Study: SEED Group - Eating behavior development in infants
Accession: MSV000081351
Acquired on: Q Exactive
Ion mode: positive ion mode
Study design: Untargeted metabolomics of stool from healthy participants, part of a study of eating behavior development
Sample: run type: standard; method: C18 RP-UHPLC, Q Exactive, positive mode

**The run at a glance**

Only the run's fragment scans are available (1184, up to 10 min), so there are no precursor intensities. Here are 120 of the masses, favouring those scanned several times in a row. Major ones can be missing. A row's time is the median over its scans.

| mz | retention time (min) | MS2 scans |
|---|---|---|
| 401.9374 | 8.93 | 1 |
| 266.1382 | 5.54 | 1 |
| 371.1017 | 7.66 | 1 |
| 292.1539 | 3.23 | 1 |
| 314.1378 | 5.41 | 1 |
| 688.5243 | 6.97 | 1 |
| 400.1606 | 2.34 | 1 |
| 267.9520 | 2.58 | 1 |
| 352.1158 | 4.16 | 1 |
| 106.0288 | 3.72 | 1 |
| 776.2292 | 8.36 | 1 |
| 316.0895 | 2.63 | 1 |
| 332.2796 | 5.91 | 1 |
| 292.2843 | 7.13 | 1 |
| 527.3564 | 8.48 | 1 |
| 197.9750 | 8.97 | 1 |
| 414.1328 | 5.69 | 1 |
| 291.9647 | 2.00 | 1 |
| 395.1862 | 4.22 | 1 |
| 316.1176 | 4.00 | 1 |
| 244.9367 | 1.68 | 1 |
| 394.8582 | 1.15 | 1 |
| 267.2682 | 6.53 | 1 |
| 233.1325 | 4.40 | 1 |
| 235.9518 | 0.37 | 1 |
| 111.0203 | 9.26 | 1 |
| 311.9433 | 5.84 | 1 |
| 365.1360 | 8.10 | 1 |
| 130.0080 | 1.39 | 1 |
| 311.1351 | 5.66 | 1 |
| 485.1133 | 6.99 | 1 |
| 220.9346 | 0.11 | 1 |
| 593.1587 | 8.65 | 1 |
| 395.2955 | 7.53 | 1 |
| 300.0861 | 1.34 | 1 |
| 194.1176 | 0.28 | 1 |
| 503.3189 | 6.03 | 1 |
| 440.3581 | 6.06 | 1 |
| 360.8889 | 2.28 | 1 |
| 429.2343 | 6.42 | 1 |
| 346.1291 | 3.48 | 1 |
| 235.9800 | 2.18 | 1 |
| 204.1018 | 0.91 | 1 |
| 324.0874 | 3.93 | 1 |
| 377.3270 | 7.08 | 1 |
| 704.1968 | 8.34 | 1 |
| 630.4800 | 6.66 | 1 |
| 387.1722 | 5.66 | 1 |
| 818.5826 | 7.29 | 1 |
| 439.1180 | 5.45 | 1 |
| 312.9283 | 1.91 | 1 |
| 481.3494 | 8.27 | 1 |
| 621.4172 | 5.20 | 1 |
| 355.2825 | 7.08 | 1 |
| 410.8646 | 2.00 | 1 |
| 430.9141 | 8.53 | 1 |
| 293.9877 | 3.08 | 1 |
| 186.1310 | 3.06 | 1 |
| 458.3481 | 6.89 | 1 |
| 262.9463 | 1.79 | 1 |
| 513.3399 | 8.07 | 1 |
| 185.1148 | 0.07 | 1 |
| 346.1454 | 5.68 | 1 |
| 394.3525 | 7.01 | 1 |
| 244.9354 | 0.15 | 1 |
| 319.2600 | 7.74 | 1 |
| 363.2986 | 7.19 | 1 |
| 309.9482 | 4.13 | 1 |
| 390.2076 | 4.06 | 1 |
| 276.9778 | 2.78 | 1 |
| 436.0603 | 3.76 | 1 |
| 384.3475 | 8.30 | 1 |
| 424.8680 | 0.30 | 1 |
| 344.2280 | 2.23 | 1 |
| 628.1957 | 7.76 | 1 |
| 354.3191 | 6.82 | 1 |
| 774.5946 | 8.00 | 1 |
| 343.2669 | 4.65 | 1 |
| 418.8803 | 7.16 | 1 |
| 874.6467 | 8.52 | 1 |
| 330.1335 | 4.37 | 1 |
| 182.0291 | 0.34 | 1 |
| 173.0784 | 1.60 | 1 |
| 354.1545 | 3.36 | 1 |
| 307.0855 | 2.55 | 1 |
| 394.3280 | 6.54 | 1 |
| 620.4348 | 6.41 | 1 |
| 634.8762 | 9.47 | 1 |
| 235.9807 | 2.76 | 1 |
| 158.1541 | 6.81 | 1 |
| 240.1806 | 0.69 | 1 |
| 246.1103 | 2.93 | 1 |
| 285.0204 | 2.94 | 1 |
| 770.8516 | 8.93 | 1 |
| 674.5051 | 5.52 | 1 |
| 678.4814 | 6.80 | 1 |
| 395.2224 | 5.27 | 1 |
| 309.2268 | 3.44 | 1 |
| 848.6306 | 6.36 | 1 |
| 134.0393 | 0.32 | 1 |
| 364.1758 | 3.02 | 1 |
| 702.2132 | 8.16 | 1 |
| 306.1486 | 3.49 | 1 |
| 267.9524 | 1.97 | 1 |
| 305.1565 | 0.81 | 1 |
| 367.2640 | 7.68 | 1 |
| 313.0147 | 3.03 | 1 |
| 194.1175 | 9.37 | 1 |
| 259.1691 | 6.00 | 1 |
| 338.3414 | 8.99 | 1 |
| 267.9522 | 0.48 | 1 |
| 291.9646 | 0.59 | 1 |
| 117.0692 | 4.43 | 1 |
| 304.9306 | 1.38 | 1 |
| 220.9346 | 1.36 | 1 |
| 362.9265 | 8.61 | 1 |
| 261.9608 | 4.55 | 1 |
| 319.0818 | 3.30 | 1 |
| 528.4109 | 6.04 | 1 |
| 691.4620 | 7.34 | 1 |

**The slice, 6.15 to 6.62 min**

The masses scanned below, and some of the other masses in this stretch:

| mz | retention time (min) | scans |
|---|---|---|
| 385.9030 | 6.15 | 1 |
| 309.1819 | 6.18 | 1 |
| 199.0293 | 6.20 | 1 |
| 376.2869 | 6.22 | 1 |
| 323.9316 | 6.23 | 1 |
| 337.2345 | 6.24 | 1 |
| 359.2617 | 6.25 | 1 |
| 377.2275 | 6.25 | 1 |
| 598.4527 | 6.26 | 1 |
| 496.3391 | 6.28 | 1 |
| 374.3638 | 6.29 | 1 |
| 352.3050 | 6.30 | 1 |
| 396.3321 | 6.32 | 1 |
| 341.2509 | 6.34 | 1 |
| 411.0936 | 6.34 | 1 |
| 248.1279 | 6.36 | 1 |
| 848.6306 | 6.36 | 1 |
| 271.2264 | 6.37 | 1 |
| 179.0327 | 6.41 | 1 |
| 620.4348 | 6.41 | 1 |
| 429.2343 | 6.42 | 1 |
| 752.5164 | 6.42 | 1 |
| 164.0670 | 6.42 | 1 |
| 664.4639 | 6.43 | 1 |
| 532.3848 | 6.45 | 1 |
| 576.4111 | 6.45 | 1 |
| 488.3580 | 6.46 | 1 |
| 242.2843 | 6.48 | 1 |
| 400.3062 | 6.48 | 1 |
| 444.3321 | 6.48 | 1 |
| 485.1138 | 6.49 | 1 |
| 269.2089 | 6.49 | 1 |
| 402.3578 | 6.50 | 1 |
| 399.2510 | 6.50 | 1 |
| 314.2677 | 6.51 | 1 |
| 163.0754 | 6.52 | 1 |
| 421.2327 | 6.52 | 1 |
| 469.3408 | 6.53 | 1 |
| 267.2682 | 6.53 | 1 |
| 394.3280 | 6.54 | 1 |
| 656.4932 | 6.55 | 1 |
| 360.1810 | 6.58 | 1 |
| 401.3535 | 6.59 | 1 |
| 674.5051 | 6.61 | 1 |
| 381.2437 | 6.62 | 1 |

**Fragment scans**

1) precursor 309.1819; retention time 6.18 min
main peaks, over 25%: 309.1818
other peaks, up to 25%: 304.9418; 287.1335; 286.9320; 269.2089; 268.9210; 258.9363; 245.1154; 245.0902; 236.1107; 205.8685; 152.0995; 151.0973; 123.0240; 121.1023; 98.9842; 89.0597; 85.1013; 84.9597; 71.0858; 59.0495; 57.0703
Fragments with one fitting formula: 89.0597 C4H9O2+, 85.1013 C6H13+, 71.0858 C5H11+, 59.0495 C3H7O+, 57.0703 C4H9+. Commonly read as 89.0597 (polyethylene glycol unit), though other structures fit. No formula scored well. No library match.

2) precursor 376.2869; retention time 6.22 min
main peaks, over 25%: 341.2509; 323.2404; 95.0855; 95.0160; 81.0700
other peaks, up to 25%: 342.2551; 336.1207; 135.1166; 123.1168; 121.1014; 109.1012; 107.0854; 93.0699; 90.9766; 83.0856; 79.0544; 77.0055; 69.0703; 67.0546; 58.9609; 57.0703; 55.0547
Mass differences fit H2O + NH3 to 341.2509. Fragments with one fitting formula: 123.1168 C9H15+, 121.1014 C9H13+, 109.1012 C8H13+, 107.0854 C8H11+, 95.0855 C7H11+, 93.0699 C7H9+, 83.0856 C6H11+, 81.0700 C6H9+, 79.0544 C6H7+, 69.0703 C5H9+, 67.0546 C5H7+, 57.0703 C4H9+, 55.0547 C4H7+. Formula candidates: C20H42NO3S+, score 0.37. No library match.

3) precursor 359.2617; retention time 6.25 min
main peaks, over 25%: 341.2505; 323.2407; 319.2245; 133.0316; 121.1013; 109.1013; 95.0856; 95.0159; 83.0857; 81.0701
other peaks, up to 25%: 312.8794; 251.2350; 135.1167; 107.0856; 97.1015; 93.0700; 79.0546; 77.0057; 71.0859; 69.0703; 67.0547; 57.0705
Mass differences fit H2O to 341.2505, 2 H2O to 323.2407. Formula candidates: C20H39O3S+, score 0.57. Assuming C20H39O3S+: peaks explained: 341.2505 C20H37O2S+, 323.2407 C20H35OS+, 135.1167 C10H15+, 133.0316 C5H9O2S+, 121.1013 C9H13+, 109.1013 C8H13+, 107.0856 C8H11+, 97.1015 C7H13+, 95.0856 C7H11+, 95.0159 C2H7O2S+, 93.0700 C7H9+, 83.0857 C6H11+, 81.0701 C6H9+, 79.0546 C6H7+, 77.0057 C2H5OS+, 71.0859 C5H11+, 69.0703 C5H9+, 67.0547 C5H7+, 57.0705 C4H9+. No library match.

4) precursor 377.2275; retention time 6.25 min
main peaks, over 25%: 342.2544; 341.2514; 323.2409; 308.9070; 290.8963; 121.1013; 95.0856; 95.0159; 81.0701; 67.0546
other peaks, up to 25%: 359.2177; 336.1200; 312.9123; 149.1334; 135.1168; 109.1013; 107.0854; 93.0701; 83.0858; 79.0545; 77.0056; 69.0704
Tentative composition C20H34NaO5+. A better scan would help confirm this. Much of the strong signal is not assigned to this ion.

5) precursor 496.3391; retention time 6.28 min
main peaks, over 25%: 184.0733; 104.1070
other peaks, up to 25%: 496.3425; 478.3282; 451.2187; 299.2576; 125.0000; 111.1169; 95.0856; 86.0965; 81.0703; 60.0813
lysophosphatidylcholine; LPC 16:0; C24H50NO7P; [M+H]+. Branching and the place of the chain on the backbone are not determined.
Peaks: m/z 60.0813 C3H10N+; m/z 86.0965 C5H12N+; m/z 104.1070 C5H14NO+; m/z 184.0733 C5H15NO4P+; m/z 299.2576 C18H35O3+; m/z 478.3282 C24H49NO6P+ (H2O lost); m/z 496.3425 C24H51NO7P+ (precursor)

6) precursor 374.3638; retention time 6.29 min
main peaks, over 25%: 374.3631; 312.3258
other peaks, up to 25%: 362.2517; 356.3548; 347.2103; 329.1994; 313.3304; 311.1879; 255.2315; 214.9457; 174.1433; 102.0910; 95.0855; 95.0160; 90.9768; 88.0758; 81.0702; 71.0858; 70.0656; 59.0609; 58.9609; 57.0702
Tentative composition C22H48NO3+.
Chance of each structure for C22H47NO3 [M+H]+: 2-[hexadecyl-[2-(2-hydroxyethoxy)ethyl]amino]ethanol, CCCCCCCCCCCCCCCCN(CCO)CCOCCO: 11%; other: 89%
Peaks: m/z 57.0702 C4H9+; m/z 70.0656 C4H8N+; m/z 71.0858 C5H11+; m/z 81.0702 C6H9+; m/z 88.0758 C4H10NO+; m/z 95.0855 C7H11+; m/z 102.0910 C5H12NO+; m/z 312.3258 C20H42NO+ (C2H6O2 lost); m/z 356.3548 C22H46NO2+ (H2O lost); m/z 374.3631 C22H48NO3+ (precursor)

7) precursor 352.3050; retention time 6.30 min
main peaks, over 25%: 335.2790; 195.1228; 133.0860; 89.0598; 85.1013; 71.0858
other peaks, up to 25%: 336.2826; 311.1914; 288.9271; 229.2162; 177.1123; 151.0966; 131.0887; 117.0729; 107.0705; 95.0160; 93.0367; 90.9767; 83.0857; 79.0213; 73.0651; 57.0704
C18H42NO5+; most likely C18H38O5 as [M+NH4]+. No structure assigned.
Chance of each structure for C18H38O5 [M+NH4]+: 2-[2-[2-(2-decoxyethoxy)ethoxy]ethoxy]ethanol, CCCCCCCCCCOCCOCCOCCOCCO: 37%; 2-[2-[2-[2-(8-methylnonoxy)ethoxy]ethoxy]ethoxy]ethanol, CC(C)CCCCCCCOCCOCCOCCOCCO: 5%; other: 58%
Peaks: m/z 57.0704 C4H9+; m/z 71.0858 C5H11+; m/z 85.1013 C6H13+; m/z 107.0705 C4H11O3+; m/z 151.0966 C6H15O4+; m/z 195.1228 C8H19O5+; m/z 335.2790 C18H39O5+ (NH3 lost)

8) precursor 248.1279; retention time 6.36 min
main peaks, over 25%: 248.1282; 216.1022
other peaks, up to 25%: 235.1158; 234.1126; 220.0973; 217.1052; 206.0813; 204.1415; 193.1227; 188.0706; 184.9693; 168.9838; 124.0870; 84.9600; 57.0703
C14H18NO3+; most likely C14H17NO3 as [M+H]+. No structure assigned.
Peaks: m/z 188.0706 C11H10NO2+ (C3H8O lost); m/z 193.1227 C12H17O2+ (C2HNO lost); m/z 206.0813 C11H12NO3+ (C3H6 lost); m/z 216.1022 C13H14NO2+ (CH4O lost); m/z 220.0973 C12H14NO3+ (C2H4 lost); m/z 234.1126 C13H16NO3+ (CH2 lost); m/z 248.1282 C14H18NO3+ (precursor)

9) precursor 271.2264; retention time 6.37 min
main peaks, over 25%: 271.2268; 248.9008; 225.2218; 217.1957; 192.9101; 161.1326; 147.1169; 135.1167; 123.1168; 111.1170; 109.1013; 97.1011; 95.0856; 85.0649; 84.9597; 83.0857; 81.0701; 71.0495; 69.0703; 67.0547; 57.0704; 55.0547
Tentative composition C16H31O3+.
Peaks: m/z 55.0547 C4H7+; m/z 57.0704 C4H9+; m/z 67.0547 C5H7+; m/z 69.0703 C5H9+; m/z 71.0495 C4H7O+; m/z 81.0701 C6H9+; m/z 83.0857 C6H11+; m/z 85.0649 C5H9O+; m/z 95.0856 C7H11+; m/z 97.1011 C7H13+; m/z 109.1013 C8H13+; m/z 111.1170 C8H15+; m/z 123.1168 C9H15+; m/z 135.1167 C10H15+; m/z 147.1169 C11H15+; m/z 217.1957 C16H25+ (3 H2O lost); m/z 225.2218 C15H29O+ (CH2O2 lost); m/z 271.2268 C16H31O3+ (precursor)

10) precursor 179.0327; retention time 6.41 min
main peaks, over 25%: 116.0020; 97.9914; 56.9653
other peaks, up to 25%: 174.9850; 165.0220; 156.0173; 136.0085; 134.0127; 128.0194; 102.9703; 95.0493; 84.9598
Probably not a sample metabolite as such: calcium adduct ion, CaC3H11N2O4+.

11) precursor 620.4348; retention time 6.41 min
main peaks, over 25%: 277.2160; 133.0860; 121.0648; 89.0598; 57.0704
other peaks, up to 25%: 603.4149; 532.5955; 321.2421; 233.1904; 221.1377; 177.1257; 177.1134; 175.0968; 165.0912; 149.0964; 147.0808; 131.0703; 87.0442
Level 3: related to the [M+NH4]+ ion of Nonoxynol-9, CCCCCCCCCc1ccc(OCCOCCOCCOCCOCCOCCOCCOCCOCCO)cc1, with -CH2 (-14.0157 Da). (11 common, 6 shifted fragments) Ion C32H62NO10+, neutral C32H58O10. Reads as one CH2 fewer (demethylated form or lower homolog). The formula is firmer than the structure.
Peaks: m/z 57.0704 C4H9+; m/z 87.0442 C4H7O2+; m/z 89.0598 C4H9O2+; m/z 121.0648 C8H9O+; m/z 131.0703 C6H11O3+; m/z 133.0860 C6H13O3+; m/z 147.0808 C10H11O+; m/z 149.0964 C10H13O+; m/z 165.0912 C10H13O2+; m/z 175.0968 C8H15O4+; m/z 177.1134 C8H17O4+; m/z 221.1377 C10H21O5+; m/z 233.1904 C16H25O+; m/z 277.2160 C18H29O2+; m/z 321.2421 C20H33O3+; m/z 603.4149 C32H59O10+ (NH3 lost)

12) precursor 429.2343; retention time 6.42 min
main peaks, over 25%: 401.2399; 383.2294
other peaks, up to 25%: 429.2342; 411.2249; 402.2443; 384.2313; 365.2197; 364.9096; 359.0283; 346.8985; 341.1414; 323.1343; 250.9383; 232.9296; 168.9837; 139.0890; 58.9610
Mass differences fit CO to 401.2399, CH2O2 to 383.2294. No formula scored well. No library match.

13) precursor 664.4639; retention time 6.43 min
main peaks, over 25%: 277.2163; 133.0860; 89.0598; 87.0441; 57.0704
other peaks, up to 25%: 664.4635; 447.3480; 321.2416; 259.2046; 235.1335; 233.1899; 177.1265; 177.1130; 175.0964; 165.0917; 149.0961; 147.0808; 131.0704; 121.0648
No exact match. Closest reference: Nonoxynol-9, CCCCCCCCCc1ccc(OCCOCCOCCOCCOCCOCCOCCOCCOCCO)cc1 ([M+NH4]+ 634.4525), shifted by +30.0106 (+CH2O). (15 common, 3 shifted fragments) Ion C34H66NO11+, neutral C34H62O11. The scaffold is a hypothesis.
Peaks: m/z 57.0704 C4H9+; m/z 87.0441 C4H7O2+; m/z 89.0598 C4H9O2+; m/z 121.0648 C8H9O+; m/z 131.0704 C6H11O3+; m/z 133.0860 C6H13O3+; m/z 147.0808 C10H11O+; m/z 149.0961 C10H13O+; m/z 165.0917 C10H13O2+; m/z 175.0964 C8H15O4+; m/z 177.1130 C8H17O4+; m/z 277.2163 C18H29O2+; m/z 321.2416 C20H33O3+; m/z 664.4635 C34H66NO11+ (precursor)

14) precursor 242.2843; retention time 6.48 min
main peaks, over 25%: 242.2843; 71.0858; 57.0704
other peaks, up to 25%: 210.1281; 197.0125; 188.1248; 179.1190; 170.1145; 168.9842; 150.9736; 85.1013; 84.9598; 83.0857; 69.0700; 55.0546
Composition C16H36N+; not identified further.
Peaks: m/z 57.0704 C4H9+; m/z 71.0858 C5H11+; m/z 85.1013 C6H13+; m/z 242.2843 C16H36N+ (precursor)

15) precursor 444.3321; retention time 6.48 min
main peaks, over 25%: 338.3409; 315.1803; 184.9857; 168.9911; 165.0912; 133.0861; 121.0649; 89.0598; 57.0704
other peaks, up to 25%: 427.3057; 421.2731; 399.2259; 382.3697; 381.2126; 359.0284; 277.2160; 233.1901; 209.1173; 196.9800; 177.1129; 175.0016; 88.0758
Composition C24H46NO6+; not identified further.
Peaks: m/z 57.0704 C4H9+; m/z 121.0649 C8H9O+; m/z 165.0912 C10H13O2+; m/z 209.1173 C12H17O3+; m/z 233.1901 C16H25O+; m/z 315.1803 C16H27O6+; m/z 338.3409 C22H44NO+; m/z 427.3057 C24H43O6+ (NH3 lost)

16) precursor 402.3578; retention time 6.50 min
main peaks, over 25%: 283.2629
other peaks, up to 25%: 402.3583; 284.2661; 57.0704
[M]+ of C23H48NO4; a weak lead is 2-hexadecanoyloxyethyl-bis(2-hydroxyethyl)-methylazanium, CCCCCCCCCCCCCCCC(=O)OCC[N+](C)(CCO)CCO or something close to it.
Peaks: m/z 283.2629 C18H35O2+; m/z 402.3583 C23H48NO4+ (precursor)

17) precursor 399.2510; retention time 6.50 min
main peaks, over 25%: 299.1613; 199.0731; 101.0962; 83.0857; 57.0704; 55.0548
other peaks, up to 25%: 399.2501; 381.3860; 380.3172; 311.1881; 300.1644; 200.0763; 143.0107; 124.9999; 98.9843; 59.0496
Tentatively Tri(butoxyethyl)phosphate, CCCCOCCOP(=O)(OCCOCCCC)OCCOCCCC (C18H39O7P, [M+H]+).
Chance of each structure for C18H39O7P [M+H]+: Tri(butoxyethyl)phosphate, CCCCOCCOP(=O)(OCCOCCCC)OCCOCCCC: 58%; other: 42%
Peaks: m/z 55.0548 C4H7+; m/z 57.0704 C4H9+; m/z 59.0496 C3H7O+; m/z 83.0857 C6H11+; m/z 98.9843 H4O4P+; m/z 101.0962 C6H13O+; m/z 124.9999 C2H6O4P+; m/z 143.0107 C2H8O5P+; m/z 199.0731 C6H16O5P+; m/z 299.1613 C12H28O6P+; m/z 399.2501 C18H40O7P+ (precursor)

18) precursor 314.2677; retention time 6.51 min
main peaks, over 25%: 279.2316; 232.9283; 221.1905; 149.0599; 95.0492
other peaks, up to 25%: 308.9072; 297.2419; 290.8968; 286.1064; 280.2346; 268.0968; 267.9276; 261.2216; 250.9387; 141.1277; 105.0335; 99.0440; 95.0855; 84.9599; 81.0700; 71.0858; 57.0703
Tentative composition C18H36NO3+.
Peaks: m/z 57.0703 C4H9+; m/z 71.0858 C5H11+; m/z 81.0700 C6H9+; m/z 95.0492 C6H7O+; m/z 95.0855 C7H11+; m/z 99.0440 C5H7O2+; m/z 105.0335 C7H5O+; m/z 141.1277 C9H17O+; m/z 221.1905 C15H25O+; m/z 261.2216 C18H29O+ (2 H2O + NH3 lost); m/z 279.2316 C18H31O2+ (H2O + NH3 lost); m/z 297.2419 C18H33O3+ (NH3 lost)

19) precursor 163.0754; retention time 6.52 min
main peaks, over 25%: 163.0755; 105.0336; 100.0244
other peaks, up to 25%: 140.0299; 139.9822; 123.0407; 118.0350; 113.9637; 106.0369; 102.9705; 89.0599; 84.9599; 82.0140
Composition C10H11O2+; not identified further.
Peaks: m/z 105.0336 C7H5O+ (C3H6O lost); m/z 163.0755 C10H11O2+ (precursor)

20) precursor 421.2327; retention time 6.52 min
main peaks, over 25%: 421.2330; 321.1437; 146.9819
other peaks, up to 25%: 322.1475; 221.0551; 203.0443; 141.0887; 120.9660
Appears at about the same time as scan 17, and the two masses fit one molecule, C18H39O7P, as [M+H]+ there and [M+Na]+ here. So this ion is probably C18H39NaO7P+.
Peaks: m/z 141.0887 C6H14NaO2+; m/z 146.9819 C2H5NaO4P+; m/z 203.0443 C6H13NaO4P+; m/z 221.0551 C6H15NaO5P+; m/z 321.1437 C12H27NaO6P+; m/z 421.2330 C18H39NaO7P+ (precursor)

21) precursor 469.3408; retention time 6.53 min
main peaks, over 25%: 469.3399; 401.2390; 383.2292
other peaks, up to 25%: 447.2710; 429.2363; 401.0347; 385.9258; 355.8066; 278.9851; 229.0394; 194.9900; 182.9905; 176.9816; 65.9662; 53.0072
Composition C27H46N2NaO3+; not identified further. This ion alone may not settle the call.

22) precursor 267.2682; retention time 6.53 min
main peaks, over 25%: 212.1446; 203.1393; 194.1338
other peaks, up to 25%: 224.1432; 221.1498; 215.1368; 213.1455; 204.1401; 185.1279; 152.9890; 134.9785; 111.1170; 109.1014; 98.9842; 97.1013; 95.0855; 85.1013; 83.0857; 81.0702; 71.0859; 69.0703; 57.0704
Fragments with one fitting formula: 97.1013 C7H13+, 95.0855 C7H11+, 83.0857 C6H11+, 57.0704 C4H9+. No formula scored well. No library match.

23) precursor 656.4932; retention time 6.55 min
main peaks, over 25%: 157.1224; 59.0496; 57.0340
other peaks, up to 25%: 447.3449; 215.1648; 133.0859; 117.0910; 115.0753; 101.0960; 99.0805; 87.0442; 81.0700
C33H70NO11+; most likely C33H66O11 as [M+NH4]+. No structure assigned.
Chance of each structure for C33H66O11 [M+NH4]+: C=CCOCC(C)OCC(C)OCC(C)OCC(C)OCC(C)OCC(C)OCC(C)OCC(C)OCC(C)OCC(C)O (in silico): 10%; C=CCOC(C)COC(C)COC(C)COC(C)COC(C)COC(C)COC(C)COC(C)COC(C)COC(C)CO (in silico): 8%; CCC(C)(C)C(=O)OCC(C)OCC(C)OCC(C)OCC(C)OCC(C)OCC(C)OCC(C)OCC(C)OCC(C)O: 3%; C=CCOCCCOCCCOCCCOCCCOCCCOCCCOCCCOCCCOCCCOCC(C)O: 3%; other: 76%
Peaks: m/z 57.0340 C3H5O+; m/z 59.0496 C3H7O+; m/z 81.0700 C6H9+; m/z 99.0805 C6H11O+; m/z 115.0753 C6H11O2+; m/z 117.0910 C6H13O2+; m/z 157.1224 C9H17O2+

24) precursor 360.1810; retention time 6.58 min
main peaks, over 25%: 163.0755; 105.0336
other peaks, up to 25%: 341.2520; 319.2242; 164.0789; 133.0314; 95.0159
Tentatively Di(propylene glycol) dibenzoate, CC(COCC(C)OC(=O)c1ccccc1)OC(=O)c1ccccc1 (C20H22O5, [M+NH4]+). Likely class: Benzene and substituted derivatives.
Chance of each structure for C20H22O5 [M+NH4]+: Di(propylene glycol) dibenzoate, CC(COCC(C)OC(=O)c1ccccc1)OC(=O)c1ccccc1: 62%; 2-(2-benzoyloxypropoxy)propyl benzoate, CC(COC(=O)c1ccccc1)OCC(C)OC(=O)c1ccccc1: 14%; 2-(1-benzoyloxypropan-2-yloxy)propyl benzoate, CC(COC(=O)c1ccccc1)OC(C)COC(=O)c1ccccc1: 6%; 3-(3-benzoyloxypropoxy)propyl benzoate, O=C(OCCCOCCCOC(=O)c1ccccc1)c1ccccc1: 4%; other: 14%
Peaks: m/z 105.0336 C7H5O+; m/z 163.0755 C10H11O2+

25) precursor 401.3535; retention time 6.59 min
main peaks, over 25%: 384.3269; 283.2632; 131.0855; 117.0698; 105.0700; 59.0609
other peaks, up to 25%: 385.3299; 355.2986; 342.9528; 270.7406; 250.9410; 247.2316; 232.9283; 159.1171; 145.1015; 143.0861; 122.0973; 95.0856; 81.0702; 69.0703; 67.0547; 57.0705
Composition C26H45N2O+; not identified further.
Peaks: m/z 57.0705 C4H9+; m/z 59.0609 C2H7N2+; m/z 67.0547 C5H7+; m/z 69.0703 C5H9+; m/z 81.0702 C6H9+; m/z 105.0700 C8H9+; m/z 117.0698 C9H9+; m/z 122.0973 C8H12N+; m/z 131.0855 C10H11+; m/z 143.0861 C11H11+; m/z 145.1015 C11H13+; m/z 355.2986 C25H39O+ (CH6N2 lost); m/z 384.3269 C26H42NO+ (NH3 lost)

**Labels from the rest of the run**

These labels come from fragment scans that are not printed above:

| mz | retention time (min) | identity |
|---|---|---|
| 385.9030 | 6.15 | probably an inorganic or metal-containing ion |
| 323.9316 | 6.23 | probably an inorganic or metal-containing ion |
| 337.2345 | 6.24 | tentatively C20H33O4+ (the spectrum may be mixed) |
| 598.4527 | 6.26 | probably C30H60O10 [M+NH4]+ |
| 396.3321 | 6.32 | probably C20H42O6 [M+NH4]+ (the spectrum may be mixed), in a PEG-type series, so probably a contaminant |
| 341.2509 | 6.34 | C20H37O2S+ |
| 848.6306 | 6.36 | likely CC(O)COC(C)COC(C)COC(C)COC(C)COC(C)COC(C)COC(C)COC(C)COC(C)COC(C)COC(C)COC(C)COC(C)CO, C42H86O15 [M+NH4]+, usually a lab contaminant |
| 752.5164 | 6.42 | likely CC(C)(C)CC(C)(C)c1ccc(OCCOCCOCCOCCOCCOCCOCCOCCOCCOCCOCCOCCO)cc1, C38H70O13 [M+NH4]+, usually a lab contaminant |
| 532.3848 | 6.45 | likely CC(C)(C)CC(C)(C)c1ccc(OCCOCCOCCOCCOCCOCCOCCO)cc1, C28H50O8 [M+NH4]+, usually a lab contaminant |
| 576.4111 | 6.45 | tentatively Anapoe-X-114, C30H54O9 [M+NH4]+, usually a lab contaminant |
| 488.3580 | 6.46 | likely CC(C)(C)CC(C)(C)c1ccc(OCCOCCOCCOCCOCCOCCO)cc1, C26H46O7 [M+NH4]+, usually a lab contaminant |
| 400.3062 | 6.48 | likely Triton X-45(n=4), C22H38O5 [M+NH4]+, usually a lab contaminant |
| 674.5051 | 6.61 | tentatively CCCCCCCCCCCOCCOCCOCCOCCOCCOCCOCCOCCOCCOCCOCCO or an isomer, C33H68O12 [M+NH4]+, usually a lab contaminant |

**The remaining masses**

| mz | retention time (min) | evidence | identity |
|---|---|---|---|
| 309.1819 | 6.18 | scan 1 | unassigned |
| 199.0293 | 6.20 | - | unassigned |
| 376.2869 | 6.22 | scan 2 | unassigned |
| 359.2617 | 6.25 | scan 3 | unassigned |
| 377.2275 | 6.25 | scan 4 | tentatively C20H34NaO5+ (the spectrum may be mixed) |
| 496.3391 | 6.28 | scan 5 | LPC 16:0, C24H50NO7P [M+H]+ |
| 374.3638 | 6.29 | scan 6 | tentatively C22H48NO3+ |
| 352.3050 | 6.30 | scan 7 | probably C18H38O5 [M+NH4]+, in a PEG-type series, so probably a contaminant |
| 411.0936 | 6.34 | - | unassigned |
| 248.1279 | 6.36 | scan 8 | probably C14H17NO3 [M+H]+ |
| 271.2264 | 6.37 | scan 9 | tentatively C16H31O3+ |
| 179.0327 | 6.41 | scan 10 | probably a calcium adduct ion |
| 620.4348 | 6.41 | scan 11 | probably C32H58O10 [M+NH4]+, in a PEG-type series, so probably a contaminant |
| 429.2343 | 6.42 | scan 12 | unassigned |
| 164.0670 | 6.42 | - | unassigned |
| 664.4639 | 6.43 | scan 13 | probably C34H62O11 [M+NH4]+, in a PEG-type series, so probably a contaminant |
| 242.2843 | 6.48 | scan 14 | C16H36N+ |
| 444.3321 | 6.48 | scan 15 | C24H46NO6+, in a PEG-type series, so probably a contaminant |
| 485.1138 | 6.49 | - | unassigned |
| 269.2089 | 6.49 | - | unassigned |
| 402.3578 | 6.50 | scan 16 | tentatively 2-hexadecanoyloxyethyl-bis(2-hydroxyethyl)-methylazanium or an isomer, C23H48NO4 [M]+, usually a lab contaminant |
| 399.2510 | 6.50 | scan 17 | tentatively Tri(butoxyethyl)phosphate, C18H39O7P [M+H]+, usually a lab contaminant |
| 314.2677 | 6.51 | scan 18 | tentatively C18H36NO3+ |
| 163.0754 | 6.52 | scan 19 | C10H11O2+ |
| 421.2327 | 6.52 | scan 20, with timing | probably C18H39O7P [M+Na]+, though it may just be [M+K]+ of the molecule that gives 400.3062 (likely Triton X-45(n=4)), usually a lab contaminant |
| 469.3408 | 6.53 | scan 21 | probably C27H46N2NaO3+ |
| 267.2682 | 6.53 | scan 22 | unassigned |
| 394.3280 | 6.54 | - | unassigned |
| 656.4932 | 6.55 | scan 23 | probably C33H66O11 [M+NH4]+ |
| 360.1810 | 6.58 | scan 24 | tentatively Di(propylene glycol) dibenzoate, C20H22O5 [M+NH4]+, usually a lab contaminant |
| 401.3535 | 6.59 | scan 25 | C26H45N2O+ |
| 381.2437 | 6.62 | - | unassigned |